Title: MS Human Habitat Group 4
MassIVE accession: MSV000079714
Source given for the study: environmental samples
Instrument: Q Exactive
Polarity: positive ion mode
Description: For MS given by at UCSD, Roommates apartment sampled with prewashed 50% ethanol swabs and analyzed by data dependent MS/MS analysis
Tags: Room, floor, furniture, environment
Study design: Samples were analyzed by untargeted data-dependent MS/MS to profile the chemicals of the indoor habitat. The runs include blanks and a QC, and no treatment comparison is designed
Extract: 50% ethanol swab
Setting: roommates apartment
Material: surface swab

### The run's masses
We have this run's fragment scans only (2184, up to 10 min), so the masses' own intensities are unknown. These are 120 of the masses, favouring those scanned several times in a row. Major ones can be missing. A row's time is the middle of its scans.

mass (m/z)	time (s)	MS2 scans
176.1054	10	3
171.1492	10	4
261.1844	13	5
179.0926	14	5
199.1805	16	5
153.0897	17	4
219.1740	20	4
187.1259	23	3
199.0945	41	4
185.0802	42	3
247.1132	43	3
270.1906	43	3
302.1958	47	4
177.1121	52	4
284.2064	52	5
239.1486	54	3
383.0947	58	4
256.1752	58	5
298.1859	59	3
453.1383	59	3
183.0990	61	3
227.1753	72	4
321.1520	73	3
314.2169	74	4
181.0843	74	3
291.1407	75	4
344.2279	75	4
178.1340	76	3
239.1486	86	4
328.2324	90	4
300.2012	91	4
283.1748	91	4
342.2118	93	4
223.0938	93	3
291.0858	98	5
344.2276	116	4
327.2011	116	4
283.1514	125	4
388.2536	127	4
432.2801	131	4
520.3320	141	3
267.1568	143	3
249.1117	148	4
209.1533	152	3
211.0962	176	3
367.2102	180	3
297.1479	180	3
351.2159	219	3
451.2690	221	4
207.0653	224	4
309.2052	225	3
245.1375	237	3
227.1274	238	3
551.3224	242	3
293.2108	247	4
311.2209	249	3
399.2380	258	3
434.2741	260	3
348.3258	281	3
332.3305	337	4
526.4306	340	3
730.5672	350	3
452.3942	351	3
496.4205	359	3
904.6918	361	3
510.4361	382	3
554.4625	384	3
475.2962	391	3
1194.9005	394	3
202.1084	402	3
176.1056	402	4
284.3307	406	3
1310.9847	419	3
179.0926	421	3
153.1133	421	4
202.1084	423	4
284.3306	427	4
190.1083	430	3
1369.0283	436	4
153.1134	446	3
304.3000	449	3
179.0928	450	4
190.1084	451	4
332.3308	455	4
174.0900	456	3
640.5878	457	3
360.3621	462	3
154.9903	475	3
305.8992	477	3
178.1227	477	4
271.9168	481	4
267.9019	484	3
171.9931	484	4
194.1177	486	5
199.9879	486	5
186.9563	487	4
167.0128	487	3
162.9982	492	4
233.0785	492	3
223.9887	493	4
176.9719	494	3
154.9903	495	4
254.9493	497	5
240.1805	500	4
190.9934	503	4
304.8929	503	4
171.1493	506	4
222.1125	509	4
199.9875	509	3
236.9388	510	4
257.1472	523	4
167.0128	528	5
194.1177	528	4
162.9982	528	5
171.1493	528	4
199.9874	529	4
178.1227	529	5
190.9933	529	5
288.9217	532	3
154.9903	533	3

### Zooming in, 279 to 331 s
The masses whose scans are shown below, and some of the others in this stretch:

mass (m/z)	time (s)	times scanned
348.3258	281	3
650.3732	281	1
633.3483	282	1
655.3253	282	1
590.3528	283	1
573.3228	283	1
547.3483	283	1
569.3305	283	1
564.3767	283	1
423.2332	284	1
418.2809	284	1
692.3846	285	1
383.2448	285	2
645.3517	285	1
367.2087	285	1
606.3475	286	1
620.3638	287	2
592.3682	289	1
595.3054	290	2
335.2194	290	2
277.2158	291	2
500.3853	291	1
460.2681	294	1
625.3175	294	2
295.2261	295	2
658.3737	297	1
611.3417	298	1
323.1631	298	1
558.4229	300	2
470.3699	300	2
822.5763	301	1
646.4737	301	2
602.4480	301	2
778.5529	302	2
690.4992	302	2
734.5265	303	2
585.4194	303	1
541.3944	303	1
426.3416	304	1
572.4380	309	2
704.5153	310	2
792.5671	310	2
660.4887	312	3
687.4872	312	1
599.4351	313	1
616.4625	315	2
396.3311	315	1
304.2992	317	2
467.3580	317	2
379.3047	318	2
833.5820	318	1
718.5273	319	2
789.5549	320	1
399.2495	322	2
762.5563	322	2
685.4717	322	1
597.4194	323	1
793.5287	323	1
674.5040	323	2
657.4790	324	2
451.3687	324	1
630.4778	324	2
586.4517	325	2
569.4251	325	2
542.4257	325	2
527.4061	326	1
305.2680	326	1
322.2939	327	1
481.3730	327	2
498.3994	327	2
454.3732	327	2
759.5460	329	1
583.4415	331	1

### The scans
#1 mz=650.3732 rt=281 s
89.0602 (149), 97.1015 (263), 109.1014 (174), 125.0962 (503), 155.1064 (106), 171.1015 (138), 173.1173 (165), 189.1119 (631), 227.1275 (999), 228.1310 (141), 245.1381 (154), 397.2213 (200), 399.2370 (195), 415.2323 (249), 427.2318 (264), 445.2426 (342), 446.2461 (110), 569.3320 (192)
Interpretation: Best ion formula, uncertain: C31H56NO13+.
Peaks:
89.0602 C4H9O2+
97.1015 C7H13+
109.1014 C8H13+
125.0962 C8H13O+
155.1064 C9H15O2+
171.1015 C9H15O3+
173.1173 C9H17O3+
189.1119 C9H17O4+
227.1275 C12H19O4+
245.1381 C12H21O5+
397.2213 C21H33O7+
399.2370 C21H35O7+
415.2323 C21H35O8+
427.2318 C22H35O8+
445.2426 C22H37O9+
569.3320 C30H49O10+

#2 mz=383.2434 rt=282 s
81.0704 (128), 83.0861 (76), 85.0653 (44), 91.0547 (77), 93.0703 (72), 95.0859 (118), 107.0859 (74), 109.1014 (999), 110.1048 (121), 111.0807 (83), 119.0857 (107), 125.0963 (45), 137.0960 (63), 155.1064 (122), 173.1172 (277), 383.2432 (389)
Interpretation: Best ion formula, uncertain: C21H35O6+. Estimated probability 0.73.
Peaks:
81.0704 C6H9+
83.0861 C6H11+
85.0653 C5H9O+
91.0547 C7H7+
93.0703 C7H9+
95.0859 C7H11+
107.0859 C8H11+
109.1014 C8H13+
111.0807 C7H11O+
119.0857 C9H11+
125.0963 C8H13O+
137.0960 C9H13O+
155.1064 C9H15O2+
173.1172 C9H17O3+
383.2432 C21H35O6+ precursor

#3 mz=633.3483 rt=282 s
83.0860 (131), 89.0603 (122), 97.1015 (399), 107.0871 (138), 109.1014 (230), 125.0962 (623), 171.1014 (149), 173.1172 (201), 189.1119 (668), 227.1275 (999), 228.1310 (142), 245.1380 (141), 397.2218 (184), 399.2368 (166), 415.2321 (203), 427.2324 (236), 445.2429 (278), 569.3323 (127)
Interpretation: Best ion formula, uncertain: C31H53O13+. Another ion of the same compound would help confirm this. Estimated probability 0.85.
Peaks:
83.0860 C6H11+
89.0603 C4H9O2+
97.1015 C7H13+
109.1014 C8H13+
125.0962 C8H13O+
171.1014 C9H15O3+
173.1172 C9H17O3+
189.1119 C9H17O4+
227.1275 C12H19O4+
245.1380 C12H21O5+
397.2218 C21H33O7+
399.2368 C21H35O7+
415.2321 C21H35O8+
427.2324 C22H35O8+
445.2429 C22H37O9+
569.3323 C30H49O10+ loss of CH2O2 + H2O

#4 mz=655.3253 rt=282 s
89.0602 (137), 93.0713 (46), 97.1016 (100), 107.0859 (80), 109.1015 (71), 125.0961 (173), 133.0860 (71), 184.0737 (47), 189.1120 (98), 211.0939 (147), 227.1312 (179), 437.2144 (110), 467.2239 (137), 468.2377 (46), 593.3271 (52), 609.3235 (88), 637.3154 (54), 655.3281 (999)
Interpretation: Mass differences fit H2O to 637.3154. Low-mass fragments fit 125.0961 C8H13O+, 109.1015 C8H13+, 107.0859 C8H11+, 97.1016 C7H13+, 89.0602 C4H9O2+.

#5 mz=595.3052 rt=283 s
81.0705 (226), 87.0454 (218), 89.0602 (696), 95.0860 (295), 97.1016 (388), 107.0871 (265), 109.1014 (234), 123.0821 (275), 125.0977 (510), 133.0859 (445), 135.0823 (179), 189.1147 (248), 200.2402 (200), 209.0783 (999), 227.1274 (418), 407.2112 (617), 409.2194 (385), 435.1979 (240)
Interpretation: Low-mass fragments fit 109.1014 C8H13+, 97.1016 C7H13+, 95.0860 C7H11+, 89.0602 C4H9O2+, 81.0705 C6H9+.

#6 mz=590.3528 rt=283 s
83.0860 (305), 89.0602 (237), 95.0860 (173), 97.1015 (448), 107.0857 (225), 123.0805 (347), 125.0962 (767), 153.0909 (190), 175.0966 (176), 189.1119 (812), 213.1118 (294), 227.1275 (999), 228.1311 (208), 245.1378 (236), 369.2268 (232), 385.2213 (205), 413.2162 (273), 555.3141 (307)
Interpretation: Ranked ion formulas (unconfirmed): C29H52NO11+, score 0.74. Assuming C29H52NO11+: assigned product ions: 413.2162 C21H33O8+, 385.2213 C20H33O7+, 369.2268 C20H33O6+, 245.1378 C12H21O5+, 227.1275 C12H19O4+, 213.1118 C11H17O4+, 189.1119 C9H17O4+, 175.0966 C8H15O4+, 153.0909 C9H13O2+, 125.0962 C8H13O+, 123.0805 C8H11O+, 107.0857 C8H11+, 97.1015 C7H13+, 95.0860 C7H11+, 89.0602 C4H9O2+, 83.0860 C6H11+.

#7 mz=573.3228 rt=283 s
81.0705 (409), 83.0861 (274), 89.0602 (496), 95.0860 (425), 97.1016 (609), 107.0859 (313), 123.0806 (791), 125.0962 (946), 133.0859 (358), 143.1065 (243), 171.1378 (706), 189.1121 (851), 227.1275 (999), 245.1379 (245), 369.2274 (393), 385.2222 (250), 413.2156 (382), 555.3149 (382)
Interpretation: Mass differences fit H2O to 555.3149. Low-mass fragments fit 125.0962 C8H13O+, 123.0806 C8H11O+, 107.0859 C8H11+, 97.1016 C7H13+, 95.0860 C7H11+, 89.0602 C4H9O2+, 83.0861 C6H11+, 81.0705 C6H9+.

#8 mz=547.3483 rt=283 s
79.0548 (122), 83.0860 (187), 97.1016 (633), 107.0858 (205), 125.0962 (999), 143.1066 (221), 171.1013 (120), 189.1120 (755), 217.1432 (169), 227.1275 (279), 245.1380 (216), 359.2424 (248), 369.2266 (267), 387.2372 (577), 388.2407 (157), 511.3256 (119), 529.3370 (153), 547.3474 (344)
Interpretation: C28H51O10+; most likely C28H50O10 as [M+H]+. No structure assigned. Estimated probability 0.85.
Peaks:
79.0548 C6H7+
83.0860 C6H11+
97.1016 C7H13+
107.0858 C8H11+
125.0962 C8H13O+
143.1066 C8H15O2+
171.1013 C9H15O3+
189.1120 C9H17O4+
217.1432 C11H21O4+
227.1275 C12H19O4+
245.1380 C12H21O5+
359.2424 C19H35O6+
369.2266 C20H33O6+
387.2372 C20H35O7+
511.3256 C28H47O8+ loss of 2 H2O
529.3370 C28H49O9+ loss of H2O
547.3474 C28H51O10+ precursor

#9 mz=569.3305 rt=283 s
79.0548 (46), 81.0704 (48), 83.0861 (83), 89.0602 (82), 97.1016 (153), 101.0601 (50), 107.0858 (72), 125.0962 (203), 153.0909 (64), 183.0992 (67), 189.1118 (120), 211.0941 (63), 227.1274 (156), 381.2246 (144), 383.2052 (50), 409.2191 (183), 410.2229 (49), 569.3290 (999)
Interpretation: Elutes with scan 8, and the two masses fit one molecule, C28H50O10, as [M+H]+ there and [M+Na]+ here. That would make the ion C28H50NaO10+.
Peaks:
79.0548 C6H7+
81.0704 C6H9+
83.0861 C6H11+
89.0602 C4H9O2+
97.1016 C7H13+
101.0601 C5H9O2+
107.0858 C8H11+
125.0962 C8H13O+
153.0909 C9H13O2+
183.0992 C8H16NaO3+
189.1118 C9H17O4+
211.0941 C9H16NaO4+
227.1274 C12H19O4+
381.2246 C19H34NaO6+
409.2191 C20H34NaO7+
569.3290 C28H50NaO10+ precursor

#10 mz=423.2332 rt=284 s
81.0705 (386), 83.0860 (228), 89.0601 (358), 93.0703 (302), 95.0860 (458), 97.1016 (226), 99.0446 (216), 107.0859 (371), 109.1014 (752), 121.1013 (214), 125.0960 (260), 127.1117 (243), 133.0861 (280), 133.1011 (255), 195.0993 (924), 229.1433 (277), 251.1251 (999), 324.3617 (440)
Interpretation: Low-mass fragments fit 127.1117 C8H15O+, 125.0960 C8H13O+, 121.1013 C9H13+, 109.1014 C8H13+, 107.0859 C8H11+, 99.0446 C5H7O2+, 97.1016 C7H13+, 95.0860 C7H11+, 93.0703 C7H9+, 89.0601 C4H9O2+, 83.0860 C6H11+, 81.0705 C6H9+. Ranked ion formulas (unconfirmed): C21H36NaO7+, score 0.10.

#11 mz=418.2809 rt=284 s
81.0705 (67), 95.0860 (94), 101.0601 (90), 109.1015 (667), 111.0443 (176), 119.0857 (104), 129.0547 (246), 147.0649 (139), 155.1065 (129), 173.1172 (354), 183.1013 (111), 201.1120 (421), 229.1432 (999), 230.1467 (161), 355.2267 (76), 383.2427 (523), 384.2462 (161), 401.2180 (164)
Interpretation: Best ion formula, uncertain: C21H40NO7+. Estimated probability 0.56.
Peaks:
81.0705 C6H9+
95.0860 C7H11+
101.0601 C5H9O2+
109.1015 C8H13+
111.0443 C6H7O2+
119.0857 C9H11+
129.0547 C6H9O3+
147.0649 C6H11O4+
155.1065 C9H15O2+
173.1172 C9H17O3+
183.1013 C10H15O3+
201.1120 C10H17O4+
229.1432 C12H21O4+
383.2427 C21H35O6+ loss of H2O + NH3

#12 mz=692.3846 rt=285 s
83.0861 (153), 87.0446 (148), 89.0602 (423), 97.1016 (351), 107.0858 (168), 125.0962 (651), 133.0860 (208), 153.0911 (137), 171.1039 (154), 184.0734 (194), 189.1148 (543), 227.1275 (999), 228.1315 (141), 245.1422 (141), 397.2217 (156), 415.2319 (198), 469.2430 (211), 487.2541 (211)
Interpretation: Best ion formula, uncertain: C33H58NO14+. This scan alone may not settle the call. Estimated probability 0.81.
Peaks:
83.0861 C6H11+
87.0446 C4H7O2+
89.0602 C4H9O2+
97.1016 C7H13+
107.0858 C8H11+
125.0962 C8H13O+
153.0911 C9H13O2+
171.1039 C12H13N+•
189.1148 C12H15NO+•
227.1275 C12H19O4+
245.1422 C15H19NO2+•
397.2217 C21H33O7+
415.2319 C21H35O8+
469.2430 C24H37O9+
487.2541 C24H39O10+

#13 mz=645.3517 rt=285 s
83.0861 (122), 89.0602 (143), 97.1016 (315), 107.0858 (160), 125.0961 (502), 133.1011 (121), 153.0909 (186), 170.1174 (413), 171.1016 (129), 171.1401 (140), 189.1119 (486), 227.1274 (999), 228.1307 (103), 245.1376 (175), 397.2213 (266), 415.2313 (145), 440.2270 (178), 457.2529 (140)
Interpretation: Low-mass fragments fit 171.1016 C9H15O3+, 125.0961 C8H13O+, 107.0858 C8H11+, 97.1016 C7H13+, 89.0602 C4H9O2+, 83.0861 C6H11+.

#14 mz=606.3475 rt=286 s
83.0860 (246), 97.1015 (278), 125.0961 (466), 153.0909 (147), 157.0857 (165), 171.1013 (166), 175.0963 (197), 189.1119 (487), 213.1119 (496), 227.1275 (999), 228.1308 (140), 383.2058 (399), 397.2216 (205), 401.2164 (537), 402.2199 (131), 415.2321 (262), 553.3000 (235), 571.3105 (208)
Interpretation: Best ion formula, uncertain: C29H52NO12+.
Peaks:
83.0860 C6H11+
97.1015 C7H13+
125.0961 C8H13O+
153.0909 C9H13O2+
157.0857 C8H13O3+
171.1013 C9H15O3+
175.0963 C8H15O4+
189.1119 C9H17O4+
213.1119 C11H17O4+
227.1275 C12H19O4+
383.2058 C20H31O7+
397.2216 C21H33O7+
401.2164 C20H33O8+
415.2321 C21H35O8+
553.3000 C29H45O10+ loss of 2 H2O + NH3
571.3105 C29H47O11+ loss of H2O + NH3

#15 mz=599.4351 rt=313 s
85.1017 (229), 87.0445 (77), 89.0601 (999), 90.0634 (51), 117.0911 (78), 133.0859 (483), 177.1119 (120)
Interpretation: Tentatively CCCCCCCCCCOCCOCCOCCOCCOCCOCCOCCOCCOCCOCCO or a related isomer (C30H62O11, [M+H]+). Estimated probability 0.58.
Peaks:
85.1017 C6H13+
87.0445 C4H7O2+
89.0601 C4H9O2+
117.0911 C6H13O2+
177.1119 C8H17O4+

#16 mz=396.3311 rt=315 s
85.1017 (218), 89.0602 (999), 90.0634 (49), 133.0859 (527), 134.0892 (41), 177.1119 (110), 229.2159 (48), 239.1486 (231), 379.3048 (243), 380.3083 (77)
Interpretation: Tentatively 2-[2-[2-[2-(2-decoxyethoxy)ethoxy]ethoxy]ethoxy]ethanol, CCCCCCCCCCOCCOCCOCCOCCOCCO or a related isomer (C20H42O6, [M+NH4]+). Estimated probability 0.51. Likely class: Organooxygen compounds.
Peaks:
85.1017 C6H13+
89.0602 C4H9O2+
177.1119 C8H17O4+
239.1486 C10H23O6+
379.3048 C20H43O6+ loss of NH3

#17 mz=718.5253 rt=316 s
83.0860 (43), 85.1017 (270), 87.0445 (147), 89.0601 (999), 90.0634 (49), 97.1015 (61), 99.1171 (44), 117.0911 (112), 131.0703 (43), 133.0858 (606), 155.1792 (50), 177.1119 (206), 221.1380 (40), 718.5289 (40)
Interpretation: Low-mass fragments fit 117.0911 C6H13O2+, 97.1015 C7H13+, 89.0601 C4H9O2+, 87.0445 C4H7O2+, 85.1017 C6H13+.

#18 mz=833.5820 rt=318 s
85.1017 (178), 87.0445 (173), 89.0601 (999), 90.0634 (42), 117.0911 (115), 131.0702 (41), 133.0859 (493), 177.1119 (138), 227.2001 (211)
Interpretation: Tentatively CCCCCCCCCCCOCCOCCOCCOCCOCCOCCOCCOCCOCCOCCOCCOCCOCCOCCOCCO or a related isomer (C41H84O16, [M+H]+). Estimated probability 0.51. Likely class: Organooxygen compounds.
Chance of each structure for C41H84O16 [M+H]+:
CCCCCCCCCCCOCCOCCOCCOCCOCCOCCOCCOCCOCCOCCOCCOCCOCCOCCOCCO: 0.34
not listed: 0.66
Peaks:
85.1017 C6H13+
87.0445 C4H7O2+
89.0601 C4H9O2+
117.0911 C6H13O2+
131.0702 C6H11O3+
177.1119 C8H17O4+
227.2001 C14H27O2+

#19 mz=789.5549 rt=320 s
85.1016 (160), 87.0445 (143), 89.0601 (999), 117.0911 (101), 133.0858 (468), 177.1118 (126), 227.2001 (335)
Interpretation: Best ion formula, uncertain: C39H81O15+. Estimated probability 0.58. Likely class: Organooxygen compounds.
Chance of each structure for C39H80O15 [M+H]+:
CCCCCCCCCCCOCCOCCOCCOCCOCCOCCOCCOCCOCCOCCOCCOCCOCCOCCO: 0.41
not listed: 0.59
Peaks:
85.1016 C6H13+
87.0445 C4H7O2+
89.0601 C4H9O2+
117.0911 C6H13O2+
177.1118 C8H17O4+
227.2001 C14H27O2+

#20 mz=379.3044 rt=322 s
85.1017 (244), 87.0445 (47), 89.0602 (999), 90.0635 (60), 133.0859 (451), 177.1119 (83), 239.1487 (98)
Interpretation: Appears at about the same time as scan 16, and the two masses fit one molecule, C20H42O6, as [M+NH4]+ there and [M+H]+ here. Tentatively 2-[2-[2-[2-(2-decoxyethoxy)ethoxy]ethoxy]ethoxy]ethanol, CCCCCCCCCCOCCOCCOCCOCCOCCO or a related isomer (C20H42O6, [M+H]+). Estimated probability 0.64. Likely class: Organooxygen compounds.
Peaks:
85.1017 C6H13+
87.0445 C4H7O2+
89.0602 C4H9O2+
177.1119 C8H17O4+
239.1487 C10H23O6+

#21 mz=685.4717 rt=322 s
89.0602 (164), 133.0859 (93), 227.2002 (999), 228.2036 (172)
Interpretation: [M+H]+ of C34H68O13; probably CCCCCCCCCCCC(=O)OCCOCCOCCOCCOCCOCCOCCOCCOCCOCCOCCO or a near isomer. Estimated probability 0.74. Likely class: Fatty Acyls.
Peaks:
89.0602 C4H9O2+
227.2002 C14H27O2+

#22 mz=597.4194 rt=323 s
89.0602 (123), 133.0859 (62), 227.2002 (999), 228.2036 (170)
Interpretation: [M+H]+ of C30H60O11; probably CCCCCCCCCCCC(=O)OCCOCCOCCOCCOCCOCCOCCOCCOCCO or a near isomer. Estimated probability 0.70. Likely class: Fatty Acyls.
Peaks:
89.0602 C4H9O2+
227.2002 C14H27O2+

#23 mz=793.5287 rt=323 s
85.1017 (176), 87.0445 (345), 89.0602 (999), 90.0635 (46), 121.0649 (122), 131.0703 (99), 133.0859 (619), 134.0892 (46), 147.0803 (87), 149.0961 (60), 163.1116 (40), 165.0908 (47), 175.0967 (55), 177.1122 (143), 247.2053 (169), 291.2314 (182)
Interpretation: Tentatively CCCCCCCCCc1ccc(OCCOCCOCCOCCOCCOCCOCCOCCOCCOCCOCCOCCOCCO)cc1 or a related isomer (C41H76O14, [M+H]+). Estimated probability 0.52.
Chance of each structure for C41H76O14 [M+H]+:
CCCCCCCCCc1ccc(OCCOCCOCCOCCOCCOCCOCCOCCOCCOCCOCCOCCOCCO)cc1: 0.31
CCC(C)CCC(CC)c1ccc(OCCOCCOCCOCCOCCOCCOCCOCCOCCOCCOCCOCCOCCO)cc1: 0.05
CCCCCCC(C)(C)c1ccc(OCCOCCOCCOCCOCCOCCOCCOCCOCCOCCOCCOCCOCCO)cc1: 0.03
not listed: 0.61
Peaks:
85.1017 C6H13+
87.0445 C4H7O2+
89.0602 C4H9O2+
121.0649 C8H9O+
131.0703 C6H11O3+
147.0803 C10H11O+
149.0961 C10H13O+
163.1116 C11H15O+
165.0908 C10H13O2+
175.0967 C8H15O4+
177.1122 C8H17O4+
247.2053 C17H27O+
291.2314 C19H31O2+

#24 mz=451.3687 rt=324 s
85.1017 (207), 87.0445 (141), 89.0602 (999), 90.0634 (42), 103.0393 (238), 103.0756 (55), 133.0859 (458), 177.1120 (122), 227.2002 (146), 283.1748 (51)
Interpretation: Low-mass fragments fit 103.0756 C5H11O2+, 103.0393 C4H7O3+, 89.0602 C4H9O2+, 87.0445 C4H7O2+, 85.1017 C6H13+.

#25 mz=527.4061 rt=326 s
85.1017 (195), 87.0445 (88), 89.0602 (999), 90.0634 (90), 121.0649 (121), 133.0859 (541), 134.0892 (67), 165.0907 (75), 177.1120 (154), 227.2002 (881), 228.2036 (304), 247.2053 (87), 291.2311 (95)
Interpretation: Low-mass fragments fit 121.0649 C8H9O+, 89.0602 C4H9O2+, 87.0445 C4H7O2+, 85.1017 C6H13+. Ranked ion formulas (unconfirmed): C29H55N2O6+, score 0.18.

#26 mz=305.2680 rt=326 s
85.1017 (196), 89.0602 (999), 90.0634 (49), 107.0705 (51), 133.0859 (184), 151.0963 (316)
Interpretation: Tentatively 2-[2-(2-undecoxyethoxy)ethoxy]ethanol, CCCCCCCCCCCOCCOCCOCCO or a related isomer (C17H36O4, [M+H]+). Estimated probability 0.68.
Peaks:
85.1017 C6H13+
107.0705 C4H11O3+
151.0963 C6H15O4+

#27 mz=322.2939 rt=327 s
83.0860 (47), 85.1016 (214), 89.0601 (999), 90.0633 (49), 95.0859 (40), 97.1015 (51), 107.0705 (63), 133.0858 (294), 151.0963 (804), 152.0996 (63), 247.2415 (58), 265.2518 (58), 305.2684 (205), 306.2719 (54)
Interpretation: Elutes with scan 26, and together they fit one molecule, C17H36O4, as [M+H]+ there and [M+NH4]+ here. Tentatively 2-[2-(2-undecoxyethoxy)ethoxy]ethanol, CCCCCCCCCCCOCCOCCOCCO or a related isomer (C17H36O4, [M+NH4]+). Estimated probability 0.67. Likely class: Organooxygen compounds.
Peaks:
83.0860 C6H11+
85.1016 C6H13+
95.0859 C7H11+
97.1015 C7H13+
107.0705 C4H11O3+
151.0963 C6H15O4+
305.2684 C17H37O4+ loss of NH3

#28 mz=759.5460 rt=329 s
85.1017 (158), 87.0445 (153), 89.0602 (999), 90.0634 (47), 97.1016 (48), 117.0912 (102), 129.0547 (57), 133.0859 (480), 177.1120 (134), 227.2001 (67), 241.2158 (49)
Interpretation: Best ion formula, uncertain: C38H79O14+. Estimated probability 0.81.
Peaks:
85.1017 C6H13+
87.0445 C4H7O2+
89.0602 C4H9O2+
97.1016 C7H13+
117.0912 C6H13O2+
129.0547 C6H9O3+
177.1120 C8H17O4+
227.2001 C14H27O2+
241.2158 C15H29O2+

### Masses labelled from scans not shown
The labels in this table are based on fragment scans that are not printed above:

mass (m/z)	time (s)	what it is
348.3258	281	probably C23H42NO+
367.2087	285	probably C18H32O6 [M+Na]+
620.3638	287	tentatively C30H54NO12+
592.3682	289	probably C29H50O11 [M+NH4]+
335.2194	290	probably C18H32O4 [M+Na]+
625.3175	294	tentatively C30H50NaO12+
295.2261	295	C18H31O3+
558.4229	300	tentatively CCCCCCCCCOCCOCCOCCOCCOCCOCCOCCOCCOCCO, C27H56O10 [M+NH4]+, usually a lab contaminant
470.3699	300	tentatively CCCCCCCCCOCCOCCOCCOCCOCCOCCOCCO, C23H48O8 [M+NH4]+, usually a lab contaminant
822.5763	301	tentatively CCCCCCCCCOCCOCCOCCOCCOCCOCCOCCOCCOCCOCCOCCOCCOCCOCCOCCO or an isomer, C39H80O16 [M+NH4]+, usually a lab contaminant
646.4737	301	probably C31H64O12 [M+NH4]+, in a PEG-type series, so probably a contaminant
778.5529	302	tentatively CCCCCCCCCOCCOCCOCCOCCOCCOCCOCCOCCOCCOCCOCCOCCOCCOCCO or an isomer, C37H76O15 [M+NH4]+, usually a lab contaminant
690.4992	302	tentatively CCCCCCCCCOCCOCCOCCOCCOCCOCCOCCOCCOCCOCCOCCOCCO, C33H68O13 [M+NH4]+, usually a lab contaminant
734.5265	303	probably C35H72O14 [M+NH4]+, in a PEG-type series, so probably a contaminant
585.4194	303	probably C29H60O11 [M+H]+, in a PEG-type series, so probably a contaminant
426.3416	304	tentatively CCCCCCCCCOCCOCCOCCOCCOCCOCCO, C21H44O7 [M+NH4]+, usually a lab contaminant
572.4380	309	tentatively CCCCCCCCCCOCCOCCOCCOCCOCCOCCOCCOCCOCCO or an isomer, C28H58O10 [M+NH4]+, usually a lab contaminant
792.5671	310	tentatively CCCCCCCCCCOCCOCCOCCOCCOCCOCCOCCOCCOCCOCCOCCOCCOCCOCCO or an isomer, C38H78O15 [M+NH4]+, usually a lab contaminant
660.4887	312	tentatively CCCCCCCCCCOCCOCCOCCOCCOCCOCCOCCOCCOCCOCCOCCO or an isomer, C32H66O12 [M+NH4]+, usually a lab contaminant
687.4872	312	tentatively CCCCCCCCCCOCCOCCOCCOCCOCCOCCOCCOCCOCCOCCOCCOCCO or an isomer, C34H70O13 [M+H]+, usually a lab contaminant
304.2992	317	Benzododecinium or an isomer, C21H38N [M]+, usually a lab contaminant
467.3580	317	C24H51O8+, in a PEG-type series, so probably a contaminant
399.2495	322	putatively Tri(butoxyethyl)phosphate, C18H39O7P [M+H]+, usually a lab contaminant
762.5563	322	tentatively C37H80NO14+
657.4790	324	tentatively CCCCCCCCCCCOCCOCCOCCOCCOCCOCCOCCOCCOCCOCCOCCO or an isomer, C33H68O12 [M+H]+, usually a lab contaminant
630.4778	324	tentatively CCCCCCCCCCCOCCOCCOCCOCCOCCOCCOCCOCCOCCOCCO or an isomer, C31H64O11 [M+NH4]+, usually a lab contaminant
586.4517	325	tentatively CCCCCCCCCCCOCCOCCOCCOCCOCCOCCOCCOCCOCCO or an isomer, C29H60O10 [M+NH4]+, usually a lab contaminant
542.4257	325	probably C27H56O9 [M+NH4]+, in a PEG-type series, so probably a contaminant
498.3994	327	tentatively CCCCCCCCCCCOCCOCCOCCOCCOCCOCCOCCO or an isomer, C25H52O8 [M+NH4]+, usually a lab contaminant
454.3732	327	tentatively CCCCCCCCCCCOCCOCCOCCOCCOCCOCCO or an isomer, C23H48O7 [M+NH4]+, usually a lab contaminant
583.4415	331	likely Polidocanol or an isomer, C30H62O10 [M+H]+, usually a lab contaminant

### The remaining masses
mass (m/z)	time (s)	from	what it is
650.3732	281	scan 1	tentatively C31H56NO13+
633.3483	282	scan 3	tentatively C31H53O13+
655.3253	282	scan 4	not assigned
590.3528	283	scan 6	not assigned
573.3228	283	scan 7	not assigned
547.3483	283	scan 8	probably C28H50O10 [M+H]+
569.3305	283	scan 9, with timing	probably [M+Na]+ of the molecule that gives 547.3483 (C28H50O10)
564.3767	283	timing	probably [M+NH4]+ of the molecule that gives 547.3483 (C28H50O10)
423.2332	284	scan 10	not assigned
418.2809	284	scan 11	tentatively C21H40NO7+
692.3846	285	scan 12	tentatively C33H58NO14+
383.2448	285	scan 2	tentatively C21H35O6+
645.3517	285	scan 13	not assigned
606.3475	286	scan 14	tentatively C29H52NO12+
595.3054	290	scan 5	not assigned
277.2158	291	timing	probably [M+H-2H2O]+ of the molecule that gives 335.2194 (C18H32O4)
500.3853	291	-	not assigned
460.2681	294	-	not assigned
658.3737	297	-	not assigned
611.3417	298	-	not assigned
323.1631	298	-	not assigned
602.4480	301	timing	probably [M+NH4]+ of the molecule that gives 585.4194 (C29H60O11), in a PEG-type series, so probably a contaminant
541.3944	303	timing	probably [M+H]+ of the molecule that gives 558.4229 (tentatively CCCCCCCCCOCCOCCOCCOCCOCCOCCOCCOCCOCCO), usually a lab contaminant
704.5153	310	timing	probably [M+NH4]+ of the molecule that gives 687.4872 (C34H70O13), usually a lab contaminant
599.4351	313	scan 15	tentatively CCCCCCCCCCOCCOCCOCCOCCOCCOCCOCCOCCOCCOCCO or an isomer, C30H62O11 [M+H]+, usually a lab contaminant
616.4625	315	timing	probably [M+NH4]+ of the molecule that gives 599.4351 (tentatively CCCCCCCCCCOCCOCCOCCOCCOCCOCCOCCOCCOCCOCCO or an isomer), usually a lab contaminant
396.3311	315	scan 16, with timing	probably [M+NH4]+ of the molecule that gives 379.3047 (C20H42O6), usually a lab contaminant
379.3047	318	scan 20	tentatively 2-[2-[2-[2-(2-decoxyethoxy)ethoxy]ethoxy]ethoxy]ethanol or an isomer, C20H42O6 [M+H]+, usually a lab contaminant
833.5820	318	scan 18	tentatively CCCCCCCCCCCOCCOCCOCCOCCOCCOCCOCCOCCOCCOCCOCCOCCOCCOCCOCCO or an isomer, C41H84O16 [M+H]+, usually a lab contaminant
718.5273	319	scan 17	not assigned
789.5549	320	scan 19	tentatively C39H81O15+, in a PEG-type series, so probably a contaminant
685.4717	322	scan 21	likely CCCCCCCCCCCC(=O)OCCOCCOCCOCCOCCOCCOCCOCCOCCOCCOCCO or an isomer, C34H68O13 [M+H]+, usually a lab contaminant
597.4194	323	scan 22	likely CCCCCCCCCCCC(=O)OCCOCCOCCOCCOCCOCCOCCOCCOCCO or an isomer, C30H60O11 [M+H]+, usually a lab contaminant
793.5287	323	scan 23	tentatively CCCCCCCCCc1ccc(OCCOCCOCCOCCOCCOCCOCCOCCOCCOCCOCCOCCOCCO)cc1 or an isomer, C41H76O14 [M+H]+, usually a lab contaminant
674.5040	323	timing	probably [M+NH4]+ of the molecule that gives 657.4790 (C33H68O12), usually a lab contaminant
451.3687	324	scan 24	not assigned
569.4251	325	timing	probably [M+H]+ of the molecule that gives 586.4517 (tentatively CCCCCCCCCCCOCCOCCOCCOCCOCCOCCOCCOCCOCCO or an isomer), usually a lab contaminant
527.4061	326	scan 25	not assigned
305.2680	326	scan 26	tentatively 2-[2-(2-undecoxyethoxy)ethoxy]ethanol or an isomer, C17H36O4 [M+H]+, usually a lab contaminant
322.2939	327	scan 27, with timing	probably [M+NH4]+ of the molecule that gives 305.2680 (tentatively 2-[2-(2-undecoxyethoxy)ethoxy]ethanol or an isomer), usually a lab contaminant
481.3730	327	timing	probably [M+H]+ of the molecule that gives 498.3994 (tentatively CCCCCCCCCCCOCCOCCOCCOCCOCCOCCOCCO or an isomer), usually a lab contaminant
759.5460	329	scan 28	tentatively C38H79O14+, in a PEG-type series, so probably a contaminant

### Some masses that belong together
- At 283 s, 3 masses probably come from one molecule, C28H50O10: 547.3483 [M+H]+, 569.3305 [M+Na]+ and 564.3767 [M+NH4]+.
- At 290 s, 2 masses probably come from one molecule, C18H32O4: 335.2194 [M+Na]+ and 277.2158 [M+H-2H2O]+.
- At 300 s, 2 masses probably come from one molecule, tentatively CCCCCCCCCOCCOCCOCCOCCOCCOCCOCCOCCOCCO (C27H56O10), usually a lab contaminant: 558.4229 [M+NH4]+ and 541.3944 [M+H]+.
- At 303 s, 2 masses probably come from one molecule, C29H60O11, in a PEG-type series, so probably a contaminant: 585.4194 [M+H]+ and 602.4480 [M+NH4]+.
- At 312 s, 2 masses probably come from one molecule, tentatively CCCCCCCCCCOCCOCCOCCOCCOCCOCCOCCOCCOCCOCCOCCOCCO or an isomer (C34H70O13), usually a lab contaminant: 687.4872 [M+H]+ and 704.5153 [M+NH4]+.
- At 313 s, 2 masses probably come from one molecule, tentatively CCCCCCCCCCOCCOCCOCCOCCOCCOCCOCCOCCOCCOCCO or an isomer (C30H62O11), usually a lab contaminant: 599.4351 [M+H]+ and 616.4625 [M+NH4]+.
- At 318 s, 2 masses probably come from one molecule, tentatively 2-[2-[2-[2-(2-decoxyethoxy)ethoxy]ethoxy]ethoxy]ethanol or an isomer (C20H42O6), usually a lab contaminant: 379.3047 [M+H]+ and 396.3311 [M+NH4]+.
- At 324 s, 2 masses probably come from one molecule, tentatively CCCCCCCCCCCOCCOCCOCCOCCOCCOCCOCCOCCOCCOCCOCCO or an isomer (C33H68O12), usually a lab contaminant: 657.4790 [M+H]+ and 674.5040 [M+NH4]+.
- At 325 s, 2 masses probably come from one molecule, tentatively CCCCCCCCCCCOCCOCCOCCOCCOCCOCCOCCOCCOCCO or an isomer (C29H60O10), usually a lab contaminant: 586.4517 [M+NH4]+ and 569.4251 [M+H]+.
- At 326 s, 2 masses probably come from one molecule, tentatively 2-[2-(2-undecoxyethoxy)ethoxy]ethanol or an isomer (C17H36O4), usually a lab contaminant: 305.2680 [M+H]+ and 322.2939 [M+NH4]+.
- At 327 s, 2 masses probably come from one molecule, tentatively CCCCCCCCCCCOCCOCCOCCOCCOCCOCCOCCO or an isomer (C25H52O8), usually a lab contaminant: 498.3994 [M+NH4]+ and 481.3730 [M+H]+.